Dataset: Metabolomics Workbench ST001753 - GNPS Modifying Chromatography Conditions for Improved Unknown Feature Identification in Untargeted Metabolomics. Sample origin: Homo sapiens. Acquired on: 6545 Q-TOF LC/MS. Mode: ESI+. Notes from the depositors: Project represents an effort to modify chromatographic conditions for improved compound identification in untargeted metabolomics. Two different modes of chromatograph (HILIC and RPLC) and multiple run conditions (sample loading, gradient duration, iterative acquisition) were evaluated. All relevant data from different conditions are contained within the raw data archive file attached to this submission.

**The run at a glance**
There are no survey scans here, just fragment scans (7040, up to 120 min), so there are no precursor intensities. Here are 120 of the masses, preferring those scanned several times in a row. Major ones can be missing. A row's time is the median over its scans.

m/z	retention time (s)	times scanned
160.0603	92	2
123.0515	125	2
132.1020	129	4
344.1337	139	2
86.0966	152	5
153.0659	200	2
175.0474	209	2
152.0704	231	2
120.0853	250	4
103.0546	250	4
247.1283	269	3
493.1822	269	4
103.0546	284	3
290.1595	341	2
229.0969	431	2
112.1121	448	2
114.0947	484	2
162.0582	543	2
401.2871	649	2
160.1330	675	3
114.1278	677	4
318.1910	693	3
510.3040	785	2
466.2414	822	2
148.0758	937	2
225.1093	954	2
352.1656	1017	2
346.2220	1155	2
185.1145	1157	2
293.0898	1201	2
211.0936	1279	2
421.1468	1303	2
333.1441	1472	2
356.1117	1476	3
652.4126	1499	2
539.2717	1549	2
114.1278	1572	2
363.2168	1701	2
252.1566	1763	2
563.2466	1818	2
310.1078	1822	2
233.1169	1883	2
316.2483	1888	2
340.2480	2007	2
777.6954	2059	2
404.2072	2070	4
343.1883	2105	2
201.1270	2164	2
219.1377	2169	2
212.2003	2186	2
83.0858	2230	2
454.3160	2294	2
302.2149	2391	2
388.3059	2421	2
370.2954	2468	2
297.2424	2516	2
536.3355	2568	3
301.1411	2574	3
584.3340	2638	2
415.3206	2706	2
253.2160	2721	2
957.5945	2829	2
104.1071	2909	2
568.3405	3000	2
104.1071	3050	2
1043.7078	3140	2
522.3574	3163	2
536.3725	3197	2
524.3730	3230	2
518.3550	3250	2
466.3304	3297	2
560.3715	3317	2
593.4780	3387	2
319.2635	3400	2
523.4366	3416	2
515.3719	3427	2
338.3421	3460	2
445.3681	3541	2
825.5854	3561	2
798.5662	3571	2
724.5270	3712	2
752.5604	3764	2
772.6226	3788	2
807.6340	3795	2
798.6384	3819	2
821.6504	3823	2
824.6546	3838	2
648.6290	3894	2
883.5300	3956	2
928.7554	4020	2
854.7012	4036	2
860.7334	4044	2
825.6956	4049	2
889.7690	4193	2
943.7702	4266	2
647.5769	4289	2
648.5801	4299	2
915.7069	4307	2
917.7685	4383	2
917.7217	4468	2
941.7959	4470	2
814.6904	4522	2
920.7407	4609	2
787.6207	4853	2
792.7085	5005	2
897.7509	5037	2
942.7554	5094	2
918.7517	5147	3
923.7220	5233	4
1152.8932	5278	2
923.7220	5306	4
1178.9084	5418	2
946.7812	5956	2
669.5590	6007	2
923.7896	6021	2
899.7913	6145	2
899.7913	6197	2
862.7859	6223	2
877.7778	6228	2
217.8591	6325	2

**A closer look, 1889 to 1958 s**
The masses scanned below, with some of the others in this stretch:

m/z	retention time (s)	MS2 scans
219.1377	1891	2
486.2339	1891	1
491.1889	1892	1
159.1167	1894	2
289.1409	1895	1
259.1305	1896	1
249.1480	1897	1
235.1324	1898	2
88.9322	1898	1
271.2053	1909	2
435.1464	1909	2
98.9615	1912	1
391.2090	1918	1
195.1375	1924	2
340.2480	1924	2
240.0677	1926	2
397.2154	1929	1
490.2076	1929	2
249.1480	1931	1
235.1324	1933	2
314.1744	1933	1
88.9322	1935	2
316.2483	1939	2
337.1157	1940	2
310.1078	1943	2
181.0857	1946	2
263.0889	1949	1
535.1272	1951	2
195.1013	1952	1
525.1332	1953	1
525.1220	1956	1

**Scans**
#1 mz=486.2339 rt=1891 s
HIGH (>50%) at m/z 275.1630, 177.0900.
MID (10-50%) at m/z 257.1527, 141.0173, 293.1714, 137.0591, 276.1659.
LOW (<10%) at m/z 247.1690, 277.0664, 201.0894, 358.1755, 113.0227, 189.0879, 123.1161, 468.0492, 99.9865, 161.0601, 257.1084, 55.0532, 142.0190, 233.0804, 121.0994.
Likely formula C23H32O10 ([M+NH4]+, ion C23H36NO10+).
Peak formulas, by exact mass:
m/z 113.0227 C5H5O3+
m/z 123.1161 C9H15+
m/z 137.0591 C8H9O2+
m/z 141.0173 C6H5O4+
m/z 161.0601 C10H9O2+
m/z 177.0900 C11H13O2+
m/z 247.1690 C16H23O2+
m/z 257.1527 C17H21O2+
m/z 275.1630 C17H23O3+

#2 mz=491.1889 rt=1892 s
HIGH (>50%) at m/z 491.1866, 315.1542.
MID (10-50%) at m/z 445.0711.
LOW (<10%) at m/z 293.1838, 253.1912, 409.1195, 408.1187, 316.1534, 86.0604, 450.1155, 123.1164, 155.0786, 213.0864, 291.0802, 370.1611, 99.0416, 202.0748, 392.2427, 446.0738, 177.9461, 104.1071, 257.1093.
Comes out with scan 1, and the two masses fit one molecule, C23H32O10, as [M+NH4]+ there and [M+Na]+ here. So this ion is probably C23H32NaO10+.

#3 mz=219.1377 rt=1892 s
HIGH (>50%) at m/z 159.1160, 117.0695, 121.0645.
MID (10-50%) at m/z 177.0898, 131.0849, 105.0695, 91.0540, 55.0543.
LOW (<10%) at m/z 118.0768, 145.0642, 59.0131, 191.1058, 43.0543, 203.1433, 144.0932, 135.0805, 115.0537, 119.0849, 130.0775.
Ion formula C14H19O2+; adduct and structure open.
Peak formulas, by exact mass:
m/z 55.0543 C4H7+
m/z 59.0131 C2H3O2+
m/z 91.0540 C7H7+
m/z 105.0695 C8H9+
m/z 117.0695 C9H9+
m/z 121.0645 C8H9O+ loss of C6H10O
m/z 131.0849 C10H11+ loss of C4H8O2
m/z 145.0642 C10H9O+ loss of C4H10O
m/z 159.1160 C12H15+ loss of C2H4O2
m/z 177.0898 C11H13O2+ loss of C3H6
m/z 191.1058 C12H15O2+ loss of C2H4

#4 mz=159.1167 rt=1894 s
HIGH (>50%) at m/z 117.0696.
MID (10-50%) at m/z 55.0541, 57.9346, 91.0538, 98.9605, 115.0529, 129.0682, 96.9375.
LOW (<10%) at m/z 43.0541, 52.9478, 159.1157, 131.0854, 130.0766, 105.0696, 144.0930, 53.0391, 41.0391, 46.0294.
Ion formula C12H15+; adduct and structure open.
Peak formulas, by exact mass:
m/z 43.0541 C3H7+
m/z 55.0541 C4H7+
m/z 91.0538 C7H7+ loss of C5H8
m/z 105.0696 C8H9+ loss of C4H6
m/z 117.0696 C9H9+ loss of C3H6
m/z 131.0854 C10H11+ loss of C2H4
m/z 159.1157 C12H15+ precursor

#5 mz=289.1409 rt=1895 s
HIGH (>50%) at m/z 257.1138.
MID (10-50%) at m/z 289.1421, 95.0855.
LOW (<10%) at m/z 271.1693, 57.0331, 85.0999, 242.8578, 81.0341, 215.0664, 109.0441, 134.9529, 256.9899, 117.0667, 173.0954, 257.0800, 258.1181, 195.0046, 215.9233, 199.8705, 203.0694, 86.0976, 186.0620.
Tentative composition C15H22NaO4+.
Peak formulas, by exact mass:
m/z 57.0331 C3H5O+
m/z 81.0341 C5H5O+
m/z 95.0855 C7H11+
m/z 173.0954 C12H13O+
m/z 215.0664 C11H12NaO3+ loss of C4H10O
m/z 257.1138 C14H18NaO3+ loss of CH4O
m/z 289.1421 C15H22NaO4+ precursor

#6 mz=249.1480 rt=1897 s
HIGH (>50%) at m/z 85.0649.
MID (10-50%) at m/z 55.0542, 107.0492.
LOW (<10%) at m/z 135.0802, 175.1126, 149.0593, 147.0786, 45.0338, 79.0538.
Ion formula C15H21O3+; adduct and structure open.
Peak formulas, by exact mass:
m/z 55.0542 C4H7+
m/z 85.0649 C5H9O+
m/z 107.0492 C7H7O+
m/z 135.0802 C9H11O+
m/z 149.0593 C9H9O2+
Chance of each structure for C15H20O3 [M+H]+:
1-(4-ethoxyphenyl)-2-(1-methoxycyclobutyl)ethanone, CCOc1ccc(C(=O)CC2(OC)CCC2)cc1 8%
1-(4-ethoxyphenyl)-2-(oxan-2-yl)ethanone, CCOc1ccc(C(=O)CC2CCCCO2)cc1 5%
something else 87%

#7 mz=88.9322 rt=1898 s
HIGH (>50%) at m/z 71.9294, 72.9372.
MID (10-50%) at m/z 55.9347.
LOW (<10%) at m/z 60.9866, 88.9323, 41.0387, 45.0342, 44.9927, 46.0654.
Reads as inorganic or metal-containing ion.

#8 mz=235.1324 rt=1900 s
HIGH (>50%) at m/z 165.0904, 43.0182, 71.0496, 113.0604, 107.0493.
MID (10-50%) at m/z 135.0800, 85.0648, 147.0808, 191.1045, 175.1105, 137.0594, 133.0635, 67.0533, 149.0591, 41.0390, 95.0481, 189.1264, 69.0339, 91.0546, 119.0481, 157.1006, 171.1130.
Likely formula C14H18O3 ([M+H]+, ion C14H19O3+).
Peak formulas, by exact mass:
m/z 41.0390 C3H5+
m/z 43.0182 C2H3O+
m/z 67.0533 C5H7+
m/z 69.0339 C4H5O+
m/z 71.0496 C4H7O+
m/z 85.0648 C5H9O+
m/z 91.0546 C7H7+
m/z 95.0481 C6H7O+
m/z 107.0493 C7H7O+
m/z 113.0604 C6H9O2+
m/z 119.0481 C8H7O+
m/z 133.0635 C9H9O+
m/z 135.0800 C9H11O+
m/z 137.0594 C8H9O2+ loss of C6H10O
m/z 147.0808 C10H11O+ loss of C4H8O2
m/z 149.0591 C9H9O2+ loss of C5H10O
m/z 157.1006 C12H13+ loss of C2H6O3
m/z 165.0904 C10H13O2+ loss of C4H6O
m/z 175.1105 C12H15O+ loss of C2H4O2
m/z 189.1264 C13H17O+ loss of CH2O2

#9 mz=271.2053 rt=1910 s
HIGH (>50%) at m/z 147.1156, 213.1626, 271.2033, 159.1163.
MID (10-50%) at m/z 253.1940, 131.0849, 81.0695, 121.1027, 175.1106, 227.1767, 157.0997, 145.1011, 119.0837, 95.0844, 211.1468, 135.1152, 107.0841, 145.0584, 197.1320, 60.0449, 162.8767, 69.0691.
Mass differences fit H2O to 253.1940. By mass alone: 159.1163 C12H15+, 145.1011 C11H13+, 131.0849 C10H11+, 81.0695 C6H9+, 69.0691 C5H9+, 60.0449 C2H6NO+. No formula scored well. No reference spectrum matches.

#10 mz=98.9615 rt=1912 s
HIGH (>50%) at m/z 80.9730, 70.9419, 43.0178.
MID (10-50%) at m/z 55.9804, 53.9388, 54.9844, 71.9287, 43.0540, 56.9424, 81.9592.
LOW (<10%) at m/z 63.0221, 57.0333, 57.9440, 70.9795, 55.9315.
Reads as inorganic or metal-containing ion.

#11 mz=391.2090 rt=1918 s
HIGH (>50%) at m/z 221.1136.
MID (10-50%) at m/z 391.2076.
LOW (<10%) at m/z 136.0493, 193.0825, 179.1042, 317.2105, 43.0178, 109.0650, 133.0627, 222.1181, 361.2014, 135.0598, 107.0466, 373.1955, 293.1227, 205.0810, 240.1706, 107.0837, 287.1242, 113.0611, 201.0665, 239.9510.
Likely formula C20H32O6 ([M+Na]+, ion C20H32NaO6+).
Peak formulas, by exact mass:
m/z 179.1042 C9H16NaO2+
m/z 193.0825 C9H14NaO3+
m/z 221.1136 C11H18NaO3+
m/z 317.2105 C20H29O3+
m/z 391.2076 C20H32NaO6+ precursor

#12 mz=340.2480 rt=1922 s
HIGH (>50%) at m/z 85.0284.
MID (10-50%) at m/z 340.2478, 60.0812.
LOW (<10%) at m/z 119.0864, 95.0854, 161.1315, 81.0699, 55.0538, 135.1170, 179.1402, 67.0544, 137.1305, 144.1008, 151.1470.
CAR 12:2, C19H33NO4, [M+H]+; acylcarnitine by its class-specific fragments.
Peak formulas, by exact mass:
m/z 55.0538 C4H7+
m/z 60.0812 C3H10N+
m/z 81.0699 C6H9+
m/z 85.0284 C4H5O2+
m/z 95.0854 C7H11+
m/z 161.1315 C12H17+
m/z 340.2478 C19H34NO4+ precursor

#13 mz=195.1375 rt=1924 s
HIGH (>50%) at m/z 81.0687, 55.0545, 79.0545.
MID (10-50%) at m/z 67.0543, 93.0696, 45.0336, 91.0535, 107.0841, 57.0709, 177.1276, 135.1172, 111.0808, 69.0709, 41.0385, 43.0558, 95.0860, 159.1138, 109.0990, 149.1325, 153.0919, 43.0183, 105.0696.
Ion formula C12H19O2+; adduct and structure open.
Peak formulas, by exact mass:
m/z 41.0385 C3H5+
m/z 43.0183 C2H3O+
m/z 45.0336 C2H5O+
m/z 55.0545 C4H7+
m/z 67.0543 C5H7+
m/z 79.0545 C6H7+
m/z 91.0535 C7H7+
m/z 93.0696 C7H9+
m/z 95.0860 C7H11+
m/z 105.0696 C8H9+ loss of C4H10O2
m/z 111.0808 C7H11O+ loss of C5H8O
m/z 135.1172 C10H15+ loss of C2H4O2
m/z 149.1325 C11H17+ loss of CH2O2
m/z 177.1276 C12H17O+ loss of H2O

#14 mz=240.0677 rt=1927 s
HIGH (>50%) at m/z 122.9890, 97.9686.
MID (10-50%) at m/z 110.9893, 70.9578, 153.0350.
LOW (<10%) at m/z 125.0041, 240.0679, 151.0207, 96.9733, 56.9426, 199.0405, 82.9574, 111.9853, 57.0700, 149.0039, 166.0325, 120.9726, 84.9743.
Reads as iron adduct ion (FeC10H18NO2+).

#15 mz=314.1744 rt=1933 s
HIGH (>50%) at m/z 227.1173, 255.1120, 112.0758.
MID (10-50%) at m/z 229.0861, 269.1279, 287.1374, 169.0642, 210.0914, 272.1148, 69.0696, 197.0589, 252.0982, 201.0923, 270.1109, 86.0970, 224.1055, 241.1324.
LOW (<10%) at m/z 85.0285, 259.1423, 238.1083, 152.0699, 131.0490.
Tentative composition C19H24NO3+. Much of the strong signal is not assigned to this ion.

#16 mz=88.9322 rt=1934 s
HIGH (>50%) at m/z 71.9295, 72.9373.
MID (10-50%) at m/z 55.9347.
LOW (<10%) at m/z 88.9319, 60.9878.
Reads as inorganic or metal-containing ion.

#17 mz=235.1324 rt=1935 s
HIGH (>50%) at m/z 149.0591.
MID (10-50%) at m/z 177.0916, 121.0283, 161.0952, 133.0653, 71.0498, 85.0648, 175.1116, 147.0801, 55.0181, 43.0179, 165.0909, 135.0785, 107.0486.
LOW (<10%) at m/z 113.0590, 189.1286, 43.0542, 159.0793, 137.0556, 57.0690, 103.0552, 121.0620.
Likely formula C14H18O3 ([M+H]+, ion C14H19O3+). Likely class: Organooxygen compounds.
Peak formulas, by exact mass:
m/z 43.0179 C2H3O+
m/z 43.0542 C3H7+
m/z 55.0181 C3H3O+
m/z 57.0690 C4H9+
m/z 71.0498 C4H7O+
m/z 85.0648 C5H9O+
m/z 107.0486 C7H7O+
m/z 113.0590 C6H9O2+
m/z 121.0283 C7H5O2+
m/z 133.0653 C9H9O+
m/z 147.0801 C10H11O+ loss of C4H8O2
m/z 149.0591 C9H9O2+ loss of C5H10O
m/z 159.0793 C11H11O+ loss of C3H8O2
m/z 161.0952 C11H13O+ loss of C3H6O2
m/z 165.0909 C10H13O2+ loss of C4H6O
m/z 175.1116 C12H15O+ loss of C2H4O2
m/z 177.0916 C11H13O2+ loss of C3H6O
Chance of each structure for C14H18O3 [M+H]+:
1-(4-ethoxyphenyl)hexane-1,5-dione, CCOc1ccc(C(=O)CCCC(C)=O)cc1 47%
something else 53%

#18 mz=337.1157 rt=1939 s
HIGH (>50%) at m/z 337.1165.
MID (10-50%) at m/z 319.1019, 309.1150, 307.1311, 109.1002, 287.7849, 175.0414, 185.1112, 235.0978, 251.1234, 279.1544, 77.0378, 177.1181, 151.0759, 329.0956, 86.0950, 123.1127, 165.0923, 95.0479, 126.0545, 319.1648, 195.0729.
Ion formula C17H18N2NaO4+; adduct and structure open. Another ion of the same compound would help confirm this.

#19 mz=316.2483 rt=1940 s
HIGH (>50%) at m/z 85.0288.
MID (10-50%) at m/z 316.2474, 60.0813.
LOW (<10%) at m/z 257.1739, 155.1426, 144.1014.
[M+H]+ of CAR 10:0, C17H33NO4; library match, given at the level the spectrum supports. Compound class: acylcarnitine.
Peak formulas, by exact mass:
m/z 60.0813 C3H10N+
m/z 85.0288 C4H5O2+
m/z 144.1014 C7H14NO2+
m/z 155.1426 C10H19O+
m/z 257.1739 C14H25O4+ loss of C3H9N
m/z 316.2474 C17H34NO4+ precursor

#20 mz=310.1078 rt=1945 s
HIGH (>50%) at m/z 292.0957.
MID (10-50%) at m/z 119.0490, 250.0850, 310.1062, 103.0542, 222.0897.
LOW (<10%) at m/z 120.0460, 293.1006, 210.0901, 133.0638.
Tentatively O=C(O)CCc1nc(-c2ccc(O)cc2)c(-c2ccccc2)o1 or a related isomer (C18H15NO4, [M+H]+). Likely class: Azoles.
Peak formulas, by exact mass:
m/z 103.0542 C8H7+
m/z 119.0490 C8H7O+
m/z 250.0850 C16H12NO2+ loss of C2H4O2
m/z 292.0957 C18H14NO3+ loss of H2O
m/z 310.1062 C18H16NO4+ precursor
Chance of each structure for C18H15NO4 [M+H]+:
O=C(O)CCc1nc(-c2ccc(O)cc2)c(-c2ccccc2)o1 33%
O=C(O)CCc1nc(-c2ccccc2)c(-c2ccc(O)cc2)o1 11%
something else 56%

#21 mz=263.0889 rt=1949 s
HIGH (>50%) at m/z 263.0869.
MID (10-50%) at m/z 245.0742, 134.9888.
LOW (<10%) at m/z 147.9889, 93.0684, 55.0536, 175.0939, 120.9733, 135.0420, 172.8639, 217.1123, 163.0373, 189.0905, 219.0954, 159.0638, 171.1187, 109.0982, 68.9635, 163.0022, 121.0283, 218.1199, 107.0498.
Ion formula C12H16NaO5+; adduct and structure open. Another ion of the same compound would help confirm this.

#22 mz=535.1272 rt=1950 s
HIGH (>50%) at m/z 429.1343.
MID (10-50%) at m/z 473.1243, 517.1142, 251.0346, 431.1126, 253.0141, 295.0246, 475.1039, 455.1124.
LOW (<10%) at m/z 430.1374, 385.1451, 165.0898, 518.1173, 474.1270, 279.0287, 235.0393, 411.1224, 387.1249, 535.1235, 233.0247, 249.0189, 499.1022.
Mass differences fit H2O to 517.1142, C2H4O2 to 475.1039. No formula scored well. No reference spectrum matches.

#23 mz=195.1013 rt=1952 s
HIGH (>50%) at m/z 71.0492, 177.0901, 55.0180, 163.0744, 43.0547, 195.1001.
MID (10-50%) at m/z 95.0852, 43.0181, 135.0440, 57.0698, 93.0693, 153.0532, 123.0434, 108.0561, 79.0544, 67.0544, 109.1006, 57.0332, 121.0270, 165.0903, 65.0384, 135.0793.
Ion formula C11H15O3+; adduct and structure open.
Peak formulas, by exact mass:
m/z 43.0181 C2H3O+
m/z 43.0547 C3H7+
m/z 55.0180 C3H3O+
m/z 57.0332 C3H5O+
m/z 57.0698 C4H9+
m/z 65.0384 C5H5+
m/z 67.0544 C5H7+
m/z 71.0492 C4H7O+
m/z 79.0544 C6H7+
m/z 93.0693 C7H9+
m/z 95.0852 C7H11+
m/z 108.0561 C7H8O+•
m/z 109.1006 C8H13+ loss of C3H2O3
m/z 123.0434 C7H7O2+ loss of C4H8O
m/z 135.0440 C8H7O2+ loss of C3H8O
m/z 135.0793 C9H11O+ loss of C2H4O2
m/z 163.0744 C10H11O2+ loss of CH4O
m/z 165.0903 C10H13O2+ loss of CH2O
m/z 177.0901 C11H13O2+ loss of H2O
m/z 195.1001 C11H15O3+ precursor

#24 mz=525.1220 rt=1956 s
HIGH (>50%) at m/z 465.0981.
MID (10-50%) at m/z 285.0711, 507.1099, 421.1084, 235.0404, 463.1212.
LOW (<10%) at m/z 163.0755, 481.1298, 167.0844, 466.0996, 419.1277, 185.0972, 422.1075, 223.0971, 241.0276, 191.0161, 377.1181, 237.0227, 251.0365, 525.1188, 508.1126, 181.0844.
Mass differences fit H2O to 507.1099. Formula candidates: C25H19F2N4O7+ 0.13; C22H20F3N4O8+ 0.12. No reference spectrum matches.

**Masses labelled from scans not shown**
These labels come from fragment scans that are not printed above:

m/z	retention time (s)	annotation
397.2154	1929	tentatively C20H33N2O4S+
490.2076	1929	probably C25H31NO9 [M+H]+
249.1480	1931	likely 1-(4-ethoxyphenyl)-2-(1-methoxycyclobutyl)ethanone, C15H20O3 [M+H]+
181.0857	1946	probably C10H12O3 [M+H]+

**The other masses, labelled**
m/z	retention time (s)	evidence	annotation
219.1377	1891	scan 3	C14H19O2+
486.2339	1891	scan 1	probably C23H32O10 [M+NH4]+
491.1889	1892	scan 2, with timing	probably [M+Na]+ of the molecule that gives 486.2339 (C23H32O10)
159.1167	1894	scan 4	C12H15+
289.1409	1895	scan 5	tentatively C15H22NaO4+
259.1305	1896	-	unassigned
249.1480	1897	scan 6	C15H21O3+
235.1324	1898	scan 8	probably C14H18O3 [M+H]+
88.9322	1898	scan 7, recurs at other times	probably an inorganic or metal-containing ion (perhaps background, or a peak's tail)
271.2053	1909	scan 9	unassigned
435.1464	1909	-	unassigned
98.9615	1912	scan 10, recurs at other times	probably an inorganic or metal-containing ion (perhaps background, or a peak's tail)
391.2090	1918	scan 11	probably C20H32O6 [M+Na]+
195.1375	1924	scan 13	C12H19O2+
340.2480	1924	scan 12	CAR 12:2, C19H33NO4 [M+H]+
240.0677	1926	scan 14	probably an iron adduct ion
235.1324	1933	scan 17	probably C14H18O3 [M+H]+
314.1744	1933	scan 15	tentatively C19H24NO3+ (the spectrum may be mixed)
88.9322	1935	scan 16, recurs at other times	probably an inorganic or metal-containing ion (perhaps background, or a peak's tail)
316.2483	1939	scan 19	putatively CAR 10:0, C17H33NO4 [M+H]+
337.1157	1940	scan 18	probably C17H18N2NaO4+
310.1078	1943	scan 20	tentatively O=C(O)CCc1nc(-c2ccc(O)cc2)c(-c2ccccc2)o1 or an isomer, C18H15NO4 [M+H]+
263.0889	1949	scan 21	probably C12H16NaO5+
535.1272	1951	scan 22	unassigned
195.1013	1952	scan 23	C11H15O3+
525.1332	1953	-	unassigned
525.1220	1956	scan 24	unassigned

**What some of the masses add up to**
- At 1891 s, 2 masses probably come from one molecule, C23H32O10: 486.2339 [M+NH4]+ and 491.1889 [M+Na]+.